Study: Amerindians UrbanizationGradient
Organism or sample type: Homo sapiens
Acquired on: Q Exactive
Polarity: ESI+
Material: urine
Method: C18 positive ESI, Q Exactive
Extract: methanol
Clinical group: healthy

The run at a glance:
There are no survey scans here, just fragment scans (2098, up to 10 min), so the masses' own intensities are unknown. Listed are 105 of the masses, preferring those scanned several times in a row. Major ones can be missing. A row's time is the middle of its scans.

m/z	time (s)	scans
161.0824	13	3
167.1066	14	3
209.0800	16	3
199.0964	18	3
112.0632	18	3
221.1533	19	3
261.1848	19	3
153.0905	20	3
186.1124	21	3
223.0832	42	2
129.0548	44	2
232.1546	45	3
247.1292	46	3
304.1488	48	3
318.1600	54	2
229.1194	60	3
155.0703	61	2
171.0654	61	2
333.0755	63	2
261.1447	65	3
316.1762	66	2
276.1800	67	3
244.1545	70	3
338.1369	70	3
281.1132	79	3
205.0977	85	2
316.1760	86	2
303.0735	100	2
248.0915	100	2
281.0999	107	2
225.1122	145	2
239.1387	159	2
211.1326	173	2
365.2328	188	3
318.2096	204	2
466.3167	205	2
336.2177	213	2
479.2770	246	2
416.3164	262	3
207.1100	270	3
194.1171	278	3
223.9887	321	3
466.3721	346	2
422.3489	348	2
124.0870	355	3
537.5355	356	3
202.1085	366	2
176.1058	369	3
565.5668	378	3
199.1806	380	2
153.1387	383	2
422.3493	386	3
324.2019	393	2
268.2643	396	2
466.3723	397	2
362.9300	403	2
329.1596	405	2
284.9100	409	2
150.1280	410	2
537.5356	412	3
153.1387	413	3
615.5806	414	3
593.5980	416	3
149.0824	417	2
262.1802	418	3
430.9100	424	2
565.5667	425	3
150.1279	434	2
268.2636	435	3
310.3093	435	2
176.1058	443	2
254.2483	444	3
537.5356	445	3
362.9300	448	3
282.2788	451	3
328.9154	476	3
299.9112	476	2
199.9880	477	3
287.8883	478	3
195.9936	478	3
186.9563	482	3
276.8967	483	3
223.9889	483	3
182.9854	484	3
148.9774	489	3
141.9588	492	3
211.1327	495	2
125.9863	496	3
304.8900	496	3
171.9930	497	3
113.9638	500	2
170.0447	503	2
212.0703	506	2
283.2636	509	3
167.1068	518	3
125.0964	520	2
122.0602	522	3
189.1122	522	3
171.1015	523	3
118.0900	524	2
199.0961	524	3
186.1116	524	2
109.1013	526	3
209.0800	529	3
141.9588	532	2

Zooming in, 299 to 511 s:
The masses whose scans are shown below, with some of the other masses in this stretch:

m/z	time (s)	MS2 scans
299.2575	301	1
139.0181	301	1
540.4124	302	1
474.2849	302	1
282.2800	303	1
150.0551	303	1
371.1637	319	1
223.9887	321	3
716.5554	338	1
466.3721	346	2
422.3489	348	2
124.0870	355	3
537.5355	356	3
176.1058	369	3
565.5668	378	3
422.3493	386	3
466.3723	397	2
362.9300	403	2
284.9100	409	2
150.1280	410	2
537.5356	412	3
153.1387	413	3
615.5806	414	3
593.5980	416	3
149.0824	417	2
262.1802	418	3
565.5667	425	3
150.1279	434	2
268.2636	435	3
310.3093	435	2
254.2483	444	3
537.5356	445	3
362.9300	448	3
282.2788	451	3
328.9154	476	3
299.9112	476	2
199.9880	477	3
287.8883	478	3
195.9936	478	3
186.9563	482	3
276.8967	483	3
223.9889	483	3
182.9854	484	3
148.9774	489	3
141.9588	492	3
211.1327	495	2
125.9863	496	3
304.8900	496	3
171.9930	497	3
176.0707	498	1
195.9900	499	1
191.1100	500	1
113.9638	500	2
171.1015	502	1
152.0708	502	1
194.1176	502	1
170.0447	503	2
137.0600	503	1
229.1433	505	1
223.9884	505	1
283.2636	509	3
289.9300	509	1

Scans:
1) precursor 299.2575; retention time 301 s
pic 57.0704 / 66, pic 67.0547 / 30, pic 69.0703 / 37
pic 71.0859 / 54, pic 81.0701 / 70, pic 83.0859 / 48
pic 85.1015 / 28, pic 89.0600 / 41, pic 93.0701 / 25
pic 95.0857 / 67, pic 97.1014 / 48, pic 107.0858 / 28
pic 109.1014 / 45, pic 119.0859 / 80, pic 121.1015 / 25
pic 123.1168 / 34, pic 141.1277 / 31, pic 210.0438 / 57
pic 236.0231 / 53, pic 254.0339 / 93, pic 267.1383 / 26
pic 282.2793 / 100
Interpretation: Ion C18H35O3+, likely [M+H]+ of C18H34O3; structure open. Confidence 0.76.
Fragment ions: 141.1277: C9H17O+ (C9H18O2 lost); 123.1168: C9H15+ (C9H20O3 lost); 121.1015: C9H13+; 119.0859: C9H11+; 109.1014: C8H13+ (C10H22O3 lost); 107.0858: C8H11+; 97.1014: C7H13+; 95.0857: C7H11+; 93.0701: C7H9+; 85.1015: C6H13+; 83.0859: C6H11+; 81.0701: C6H9+; 71.0859: C5H11+; 69.0703: C5H9+; 67.0547: C5H7+; 57.0704: C4H9+

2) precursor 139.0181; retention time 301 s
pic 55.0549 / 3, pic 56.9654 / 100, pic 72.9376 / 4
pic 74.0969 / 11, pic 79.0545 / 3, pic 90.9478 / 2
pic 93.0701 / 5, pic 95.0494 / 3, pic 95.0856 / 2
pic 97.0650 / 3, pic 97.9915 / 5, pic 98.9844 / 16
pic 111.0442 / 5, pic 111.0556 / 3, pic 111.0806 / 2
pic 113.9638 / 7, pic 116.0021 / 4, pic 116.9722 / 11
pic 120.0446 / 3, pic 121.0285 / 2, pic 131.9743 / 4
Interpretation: Reads as calcium adduct ion (CaC4H7N2O+). Confidence 0.79.

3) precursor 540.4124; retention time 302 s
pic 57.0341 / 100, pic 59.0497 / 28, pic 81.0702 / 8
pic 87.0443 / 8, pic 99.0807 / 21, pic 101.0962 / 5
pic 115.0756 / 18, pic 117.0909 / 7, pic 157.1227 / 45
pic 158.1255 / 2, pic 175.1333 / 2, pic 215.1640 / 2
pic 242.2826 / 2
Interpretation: Ion C27H58NO9+, likely [M+NH4]+ of C27H54O9; structure open. Confidence 0.89. Likely class: Organooxygen compounds.
Fragment ions: 157.1227: C9H17O2+; 117.0909: C6H13O2+; 115.0756: C6H11O2+; 101.0962: C6H13O+; 99.0807: C6H11O+; 87.0443: C4H7O2+; 81.0702: C6H9+; 59.0497: C3H7O+; 57.0341: C3H5O+
Possible structures for C27H54O9 [M+NH4]+ (probability): C=CCOCC(C)OCC(C)OCC(C)OCC(C)OCC(C)OCC(C)OCC(C)OCC(C)O (in silico) (19%); C=CCOC(C)COC(C)COC(C)COC(C)COC(C)COC(C)COC(C)COC(C)CO (in silico) (3%); something else (78%)

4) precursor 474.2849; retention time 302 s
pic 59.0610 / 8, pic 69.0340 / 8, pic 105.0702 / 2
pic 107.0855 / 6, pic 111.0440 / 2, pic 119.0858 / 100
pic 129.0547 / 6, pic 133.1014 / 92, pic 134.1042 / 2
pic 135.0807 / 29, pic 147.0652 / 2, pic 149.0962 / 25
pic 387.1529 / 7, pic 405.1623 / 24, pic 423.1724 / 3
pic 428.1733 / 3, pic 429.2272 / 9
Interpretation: Ion formula probably C27H40NO6+. Confidence 0.81.
Fragment ions: 429.2272: C25H33O6+ (C2H7N lost); 149.0962: C10H13O+; 135.0807: C9H11O+; 133.1014: C10H13+; 129.0547: C6H9O3+; 119.0858: C9H11+; 107.0855: C8H11+; 69.0340: C4H5O+

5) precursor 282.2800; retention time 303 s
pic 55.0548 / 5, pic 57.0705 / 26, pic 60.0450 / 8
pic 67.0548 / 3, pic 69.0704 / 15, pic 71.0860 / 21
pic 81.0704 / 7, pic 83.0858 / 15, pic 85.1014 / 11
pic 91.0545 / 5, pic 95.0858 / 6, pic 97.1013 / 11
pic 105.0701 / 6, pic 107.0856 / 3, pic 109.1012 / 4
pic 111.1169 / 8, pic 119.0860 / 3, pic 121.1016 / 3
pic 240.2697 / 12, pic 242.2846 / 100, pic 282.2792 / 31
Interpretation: Ion formula probably C18H36NO+. Confidence 0.61.
Fragment ions: 282.2792: C18H36NO+ precursor; 240.2697: C16H34N+ (C2H2O lost); 111.1169: C8H15+ (C10H21NO lost); 109.1012: C8H13+ (C10H23NO lost); 105.0701: C8H9+; 97.1013: C7H13+ (C11H23NO lost); 95.0858: C7H11+ (C11H25NO lost); 91.0545: C7H7+; 85.1014: C6H13+ (C12H23NO lost); 83.0858: C6H11+ (C12H25NO lost); 81.0704: C6H9+; 71.0860: C5H11+; 69.0704: C5H9+; 60.0450: C2H6NO+; 57.0705: C4H9+; 55.0548: C4H7+
Possible structures for C18H37NO2 [M+H-H2O]+ (probability): N-[(2S,3R)-3-hydroxyhexadecan-2-yl]acetamide, CCCCCCCCCCCCCC(O)C(C)NC(C)=O (8%); N-(16-hydroxyhexadecyl)acetamide, CC(=O)NCCCCCCCCCCCCCCCCO (5%); N-(1-hydroxyhexadecan-2-yl)acetamide, CCCCCCCCCCCCCCC(CO)NC(C)=O (3%); something else (84%)

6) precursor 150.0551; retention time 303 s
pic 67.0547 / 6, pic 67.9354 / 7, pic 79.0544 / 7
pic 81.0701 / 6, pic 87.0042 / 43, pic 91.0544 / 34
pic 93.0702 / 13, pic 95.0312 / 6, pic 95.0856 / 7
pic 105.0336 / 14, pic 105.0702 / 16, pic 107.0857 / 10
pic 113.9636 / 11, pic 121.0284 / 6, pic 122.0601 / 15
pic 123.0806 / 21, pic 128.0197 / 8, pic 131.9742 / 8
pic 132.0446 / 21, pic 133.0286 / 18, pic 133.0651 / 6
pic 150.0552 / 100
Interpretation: Composition C8H8NO2+; not identified further.

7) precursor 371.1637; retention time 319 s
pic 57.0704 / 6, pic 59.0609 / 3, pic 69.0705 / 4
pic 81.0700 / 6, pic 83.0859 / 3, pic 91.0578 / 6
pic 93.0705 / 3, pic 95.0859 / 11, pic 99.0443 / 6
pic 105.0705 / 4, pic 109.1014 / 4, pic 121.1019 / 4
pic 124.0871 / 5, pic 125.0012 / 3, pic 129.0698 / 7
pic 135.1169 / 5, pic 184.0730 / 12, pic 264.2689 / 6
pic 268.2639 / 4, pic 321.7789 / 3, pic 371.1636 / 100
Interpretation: Fragments with one fitting formula: 135.1169 C10H15+, 129.0698 C10H9+, 124.0871 C6H10N3+, 121.1019 C9H13+, 109.1014 C8H13+, 105.0705 C8H9+, 99.0443 C5H7O2+, 95.0859 C7H11+, 93.0705 C7H9+, 83.0859 C6H11+, 81.0700 C6H9+, 69.0705 C5H9+, 59.0609 C2H7N2+, 57.0704 C4H9+. Candidate ion formulas, none certain: C17H27N2O5S+, score 0.18. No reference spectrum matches.

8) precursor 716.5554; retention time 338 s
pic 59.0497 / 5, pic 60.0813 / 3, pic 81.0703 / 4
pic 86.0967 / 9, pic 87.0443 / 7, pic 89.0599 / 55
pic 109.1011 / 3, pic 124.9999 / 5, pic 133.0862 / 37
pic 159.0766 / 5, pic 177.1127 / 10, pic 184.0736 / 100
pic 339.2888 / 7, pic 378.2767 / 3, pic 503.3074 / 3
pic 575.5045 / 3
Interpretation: [M+H]+ of PC O-32:2, C40H78NO7P (rule-based lipid annotation). Only the total of carbons and double bonds is known.
Fragment ions: 339.2888: C21H39O3+; 184.0736: C5H15NO4P+; 124.9999: C2H6O4P+; 87.0443: C4H7O2+; 86.0967: C5H12N+; 59.0497: C3H7O+

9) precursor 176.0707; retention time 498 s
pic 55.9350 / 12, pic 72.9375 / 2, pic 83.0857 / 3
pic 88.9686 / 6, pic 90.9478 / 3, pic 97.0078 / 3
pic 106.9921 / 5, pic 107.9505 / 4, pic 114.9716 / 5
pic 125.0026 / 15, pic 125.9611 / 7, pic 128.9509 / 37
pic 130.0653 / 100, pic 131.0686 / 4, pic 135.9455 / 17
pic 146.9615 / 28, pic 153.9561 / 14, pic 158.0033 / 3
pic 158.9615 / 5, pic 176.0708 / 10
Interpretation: Best structure, with high confidence: Indole-3-acetic acid, O=C(O)Cc1c[nH]c2ccccc12 (C10H9NO2, [M+H]+). Much of the strong signal is not assigned to this ion.

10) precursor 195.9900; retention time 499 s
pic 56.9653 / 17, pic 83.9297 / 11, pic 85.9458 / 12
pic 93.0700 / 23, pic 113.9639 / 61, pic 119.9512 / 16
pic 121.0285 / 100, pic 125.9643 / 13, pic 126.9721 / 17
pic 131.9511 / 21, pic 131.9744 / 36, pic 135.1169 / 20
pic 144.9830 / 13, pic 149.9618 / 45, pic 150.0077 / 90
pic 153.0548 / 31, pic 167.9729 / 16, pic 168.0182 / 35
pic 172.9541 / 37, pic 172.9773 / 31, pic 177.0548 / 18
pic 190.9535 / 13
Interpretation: Reads as iron adduct ion (FeC4H9N2O2Na+). Confidence 0.97.

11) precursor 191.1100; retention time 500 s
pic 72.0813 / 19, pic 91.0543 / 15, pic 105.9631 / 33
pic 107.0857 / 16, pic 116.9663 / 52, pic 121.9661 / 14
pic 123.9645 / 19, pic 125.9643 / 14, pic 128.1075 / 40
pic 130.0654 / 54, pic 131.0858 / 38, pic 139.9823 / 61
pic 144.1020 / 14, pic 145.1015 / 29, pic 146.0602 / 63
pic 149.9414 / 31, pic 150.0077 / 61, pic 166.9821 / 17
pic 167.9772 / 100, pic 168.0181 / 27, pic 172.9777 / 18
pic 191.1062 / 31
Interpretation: Fragments with one fitting formula: 128.1075 C7H14NO+. Formula: undetermined. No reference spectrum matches.

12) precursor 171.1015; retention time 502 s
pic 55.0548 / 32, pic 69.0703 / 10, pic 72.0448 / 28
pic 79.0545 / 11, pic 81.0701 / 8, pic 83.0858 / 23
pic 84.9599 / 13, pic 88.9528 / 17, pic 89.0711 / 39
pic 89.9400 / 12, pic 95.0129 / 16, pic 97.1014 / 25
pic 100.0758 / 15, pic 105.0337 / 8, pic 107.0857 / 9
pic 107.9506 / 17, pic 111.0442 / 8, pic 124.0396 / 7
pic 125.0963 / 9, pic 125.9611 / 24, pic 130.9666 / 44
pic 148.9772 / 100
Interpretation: Composition C9H15O3+; not identified further. Much of the strong signal is not assigned to this ion.

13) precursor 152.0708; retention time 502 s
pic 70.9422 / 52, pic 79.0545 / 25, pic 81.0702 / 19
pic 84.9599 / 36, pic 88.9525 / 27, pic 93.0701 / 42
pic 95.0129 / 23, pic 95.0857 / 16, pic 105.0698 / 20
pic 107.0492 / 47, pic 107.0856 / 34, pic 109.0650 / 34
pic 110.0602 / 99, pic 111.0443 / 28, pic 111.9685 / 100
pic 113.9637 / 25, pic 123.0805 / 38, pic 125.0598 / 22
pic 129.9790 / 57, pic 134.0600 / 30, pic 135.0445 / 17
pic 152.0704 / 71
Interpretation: Ion C8H10NO2+, likely [M+H]+ of C8H9NO2; structure open.

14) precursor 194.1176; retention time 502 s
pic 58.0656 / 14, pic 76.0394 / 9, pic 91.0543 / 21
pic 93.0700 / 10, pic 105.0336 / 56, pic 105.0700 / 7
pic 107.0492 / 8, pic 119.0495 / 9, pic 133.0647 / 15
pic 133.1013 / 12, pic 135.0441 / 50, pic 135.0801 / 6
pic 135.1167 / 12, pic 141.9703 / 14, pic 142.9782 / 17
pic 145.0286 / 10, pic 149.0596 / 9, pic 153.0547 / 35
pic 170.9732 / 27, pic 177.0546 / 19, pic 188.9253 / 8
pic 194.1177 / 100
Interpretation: Ion formula probably C11H16NO2+. Confidence 0.57.
Fragment ions: 194.1177: C11H16NO2+ precursor; 149.0596: C9H9O2+ (C2H7N lost); 135.1167: C10H15+ (CHNO2 lost); 135.0801: C9H11O+ (C2H5NO lost); 135.0441: C8H7O2+ (C3H9N lost); 133.1013: C10H13+ (CH3NO2 lost); 133.0647: C9H9O+ (C2H7NO lost); 119.0495: C8H7O+ (C3H9NO lost); 107.0492: C7H7O+ (C4H9NO lost); 105.0700: C8H9+ (C3H7NO2 lost); 105.0336: C7H5O+ (C4H11NO lost); 93.0700: C7H9+ (C4H7NO2 lost); 91.0543: C7H7+ (C4H9NO2 lost); 76.0394: C2H6NO2+ (C9H10 lost); 58.0656: C3H8N+ (C8H8O2 lost)

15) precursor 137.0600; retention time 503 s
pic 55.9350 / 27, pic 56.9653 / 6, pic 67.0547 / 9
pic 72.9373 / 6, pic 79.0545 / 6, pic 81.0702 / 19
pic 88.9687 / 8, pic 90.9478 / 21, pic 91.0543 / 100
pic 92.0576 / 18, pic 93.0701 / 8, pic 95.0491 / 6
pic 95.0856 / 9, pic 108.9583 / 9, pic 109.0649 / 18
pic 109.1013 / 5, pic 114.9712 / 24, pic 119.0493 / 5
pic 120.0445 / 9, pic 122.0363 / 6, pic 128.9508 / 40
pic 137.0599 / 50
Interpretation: Ion C8H9O2+, likely [M+H]+ of C8H8O2; structure open. Confidence 0.77.
Fragment ions: 137.0599: C8H9O2+ precursor; 119.0493: C8H7O+ (H2O lost); 109.0649: C7H9O+ (CO lost); 95.0491: C6H7O+ (C2H2O lost); 93.0701: C7H9+ (CO2 lost); 91.0543: C7H7+ (CH2O2 lost); 81.0702: C6H9+ (C2O2 lost); 79.0545: C6H7+ (C2H2O2 lost); 67.0547: C5H7+ (C3H2O2 lost)
Possible structures for C8H8O2 [M+H]+ (probability): Phenylacetic acid, O=C(O)Cc1ccccc1 (14%); something else (86%)

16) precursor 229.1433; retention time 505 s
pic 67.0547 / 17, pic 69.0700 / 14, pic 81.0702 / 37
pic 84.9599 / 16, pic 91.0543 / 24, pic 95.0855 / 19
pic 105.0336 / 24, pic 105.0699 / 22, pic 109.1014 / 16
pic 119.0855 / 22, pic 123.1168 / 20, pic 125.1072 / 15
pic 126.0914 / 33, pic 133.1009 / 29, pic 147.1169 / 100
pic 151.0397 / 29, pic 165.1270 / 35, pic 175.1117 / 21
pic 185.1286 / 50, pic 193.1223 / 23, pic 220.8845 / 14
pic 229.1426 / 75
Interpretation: Tentatively the lipid FA 12:2;O2 (C12H20O4, [M+H]+). Confidence 0.66.
Fragment ions: 229.1426: C12H21O4+ precursor; 193.1223: C12H17O2+ (2 H2O lost); 175.1117: C12H15O+ (3 H2O lost); 165.1270: C11H17O+ (CH2O2 + H2O lost); 147.1169: C11H15+; 133.1009: C10H13+; 123.1168: C9H15+ (C3H6O4 lost); 119.0855: C9H11+; 109.1014: C8H13+ (C4H8O4 lost); 105.0699: C8H9+; 105.0336: C7H5O+; 95.0855: C7H11+ (C5H10O4 lost); 91.0543: C7H7+; 81.0702: C6H9+ (C6H12O4 lost); 69.0700: C5H9+ (C7H12O4 lost); 67.0547: C5H7+ (C7H14O4 lost)

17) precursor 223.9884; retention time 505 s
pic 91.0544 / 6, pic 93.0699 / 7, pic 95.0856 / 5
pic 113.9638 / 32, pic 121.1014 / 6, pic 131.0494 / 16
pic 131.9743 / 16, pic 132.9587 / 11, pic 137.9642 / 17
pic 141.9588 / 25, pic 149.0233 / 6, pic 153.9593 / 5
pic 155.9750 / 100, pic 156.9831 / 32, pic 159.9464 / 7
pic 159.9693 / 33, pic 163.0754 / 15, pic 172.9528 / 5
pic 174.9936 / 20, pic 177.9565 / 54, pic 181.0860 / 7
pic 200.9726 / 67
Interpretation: Reads as inorganic or metal-containing ion. Confidence 0.80.

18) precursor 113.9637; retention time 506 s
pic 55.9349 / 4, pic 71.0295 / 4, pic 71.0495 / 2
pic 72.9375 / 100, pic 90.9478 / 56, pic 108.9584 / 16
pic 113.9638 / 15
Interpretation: Reads as iron adduct ion (FeC2H4NO+). Confidence 0.97.

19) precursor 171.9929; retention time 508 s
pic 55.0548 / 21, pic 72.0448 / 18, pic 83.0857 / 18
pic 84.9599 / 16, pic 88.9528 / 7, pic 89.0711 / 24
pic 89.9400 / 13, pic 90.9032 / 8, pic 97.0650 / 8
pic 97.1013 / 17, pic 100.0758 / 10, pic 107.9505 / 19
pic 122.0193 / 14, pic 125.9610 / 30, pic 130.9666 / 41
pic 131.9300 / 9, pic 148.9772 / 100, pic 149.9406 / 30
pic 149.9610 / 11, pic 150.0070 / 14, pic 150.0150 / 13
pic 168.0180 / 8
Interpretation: Reads as inorganic or metal-containing ion. Confidence 0.80.

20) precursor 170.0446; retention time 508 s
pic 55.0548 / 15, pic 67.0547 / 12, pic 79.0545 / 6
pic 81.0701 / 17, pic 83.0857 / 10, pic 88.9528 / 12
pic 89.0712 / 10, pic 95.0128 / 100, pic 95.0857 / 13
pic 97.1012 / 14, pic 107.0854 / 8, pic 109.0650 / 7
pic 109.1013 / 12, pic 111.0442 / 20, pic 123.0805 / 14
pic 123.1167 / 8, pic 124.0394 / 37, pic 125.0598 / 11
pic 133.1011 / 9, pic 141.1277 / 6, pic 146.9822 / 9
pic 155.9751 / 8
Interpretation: Tentatively N-(2-furoyl)glycine, O=C(O)CNC(=O)c1ccco1 (C7H7NO4, [M+H]+). Confidence 0.50.
Fragment ions: 124.0394: C6H6NO2+ (CH2O2 lost); 111.0442: C6H7O2+ (CHNO2 lost); 95.0128: C5H3O2+ (C2H5NO2 lost); 79.0545: C6H7+ (CHNO4 lost); 67.0547: C5H7+ (C2HNO4 lost); 55.0548: C4H7+ (C3HNO4 lost)
Possible structures for C7H7NO4 [M+H]+ (probability): N-(2-furoyl)glycine, O=C(O)CNC(=O)c1ccco1 (50%); something else (50%)

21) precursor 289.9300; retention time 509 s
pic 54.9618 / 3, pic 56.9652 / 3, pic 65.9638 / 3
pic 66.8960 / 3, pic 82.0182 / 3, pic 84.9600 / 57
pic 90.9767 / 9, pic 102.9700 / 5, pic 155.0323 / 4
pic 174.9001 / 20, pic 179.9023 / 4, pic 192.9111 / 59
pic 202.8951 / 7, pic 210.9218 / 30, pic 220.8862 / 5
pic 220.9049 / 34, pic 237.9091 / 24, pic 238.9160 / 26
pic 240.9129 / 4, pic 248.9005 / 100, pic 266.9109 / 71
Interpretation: Reads as inorganic or metal-containing ion. Confidence 0.80.

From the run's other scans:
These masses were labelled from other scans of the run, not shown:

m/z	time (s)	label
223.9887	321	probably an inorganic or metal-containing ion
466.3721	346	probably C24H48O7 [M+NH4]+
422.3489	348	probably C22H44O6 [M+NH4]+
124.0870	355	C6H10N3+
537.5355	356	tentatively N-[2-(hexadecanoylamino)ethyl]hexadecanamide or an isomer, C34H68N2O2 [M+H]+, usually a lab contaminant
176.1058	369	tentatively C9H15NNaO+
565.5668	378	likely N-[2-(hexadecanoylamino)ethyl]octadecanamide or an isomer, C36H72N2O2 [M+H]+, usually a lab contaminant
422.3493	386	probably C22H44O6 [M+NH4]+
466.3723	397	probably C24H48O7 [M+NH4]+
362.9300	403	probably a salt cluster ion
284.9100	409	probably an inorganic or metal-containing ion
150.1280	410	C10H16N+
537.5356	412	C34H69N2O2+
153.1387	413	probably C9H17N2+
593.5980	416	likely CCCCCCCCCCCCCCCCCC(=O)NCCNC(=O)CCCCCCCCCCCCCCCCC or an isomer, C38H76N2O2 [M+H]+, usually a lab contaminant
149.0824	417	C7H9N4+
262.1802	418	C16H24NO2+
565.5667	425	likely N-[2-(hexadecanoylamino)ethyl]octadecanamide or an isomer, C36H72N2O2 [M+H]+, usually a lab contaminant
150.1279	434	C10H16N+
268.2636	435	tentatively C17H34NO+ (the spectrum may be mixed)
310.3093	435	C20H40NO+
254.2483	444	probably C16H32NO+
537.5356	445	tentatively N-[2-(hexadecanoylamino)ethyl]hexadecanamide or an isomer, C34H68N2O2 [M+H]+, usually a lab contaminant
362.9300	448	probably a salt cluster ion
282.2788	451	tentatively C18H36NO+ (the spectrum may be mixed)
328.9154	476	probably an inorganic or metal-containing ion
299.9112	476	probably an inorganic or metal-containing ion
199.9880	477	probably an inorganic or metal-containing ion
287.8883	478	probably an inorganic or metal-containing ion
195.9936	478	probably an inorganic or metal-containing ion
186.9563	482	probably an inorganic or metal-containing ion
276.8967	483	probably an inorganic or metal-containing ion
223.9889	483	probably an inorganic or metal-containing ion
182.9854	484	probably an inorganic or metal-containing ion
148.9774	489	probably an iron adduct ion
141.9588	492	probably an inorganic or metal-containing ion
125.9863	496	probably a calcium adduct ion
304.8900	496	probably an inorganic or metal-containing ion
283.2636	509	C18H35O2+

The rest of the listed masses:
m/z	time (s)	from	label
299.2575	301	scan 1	probably C18H34O3 [M+H]+
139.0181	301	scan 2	probably a calcium adduct ion
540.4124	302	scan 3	probably C27H54O9 [M+NH4]+
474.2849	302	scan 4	tentatively C27H40NO6+
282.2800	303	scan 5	tentatively C18H36NO+
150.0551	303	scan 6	probably C8H8NO2+
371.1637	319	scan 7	unlabelled
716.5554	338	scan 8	PC O-32:2, C40H78NO7P [M+H]+
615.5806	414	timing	probably [M+Na]+ of the molecule that gives 593.5980 (C38H76N2O2), usually a lab contaminant
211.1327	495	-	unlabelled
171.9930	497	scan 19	probably an inorganic or metal-containing ion
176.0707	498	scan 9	likely Indole-3-acetic acid, C10H9NO2 [M+H]+ (the spectrum may be mixed)
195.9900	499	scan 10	probably an iron adduct ion
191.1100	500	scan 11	unlabelled
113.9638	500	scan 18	probably an iron adduct ion
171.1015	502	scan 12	probably C9H15O3+ (the spectrum may be mixed)
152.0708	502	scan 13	probably C8H9NO2 [M+H]+
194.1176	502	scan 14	tentatively C11H16NO2+
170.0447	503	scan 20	tentatively N-(2-furoyl)glycine, C7H7NO4 [M+H]+
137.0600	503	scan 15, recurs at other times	probably C8H8O2 [M+H]+ (perhaps background, or a peak's tail)
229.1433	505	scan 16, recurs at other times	tentatively FA 12:2;O2, C12H20O4 [M+H]+ (perhaps background, or a peak's tail)
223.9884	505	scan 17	probably an inorganic or metal-containing ion
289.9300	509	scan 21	probably an inorganic or metal-containing ion

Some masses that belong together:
- At 416 s, 2 masses probably come from one molecule, likely CCCCCCCCCCCCCCCCCC(=O)NCCNC(=O)CCCCCCCCCCCCCCCCC or an isomer (C38H76N2O2), usually a lab contaminant: 593.5980 [M+H]+ and 615.5806 [M+Na]+.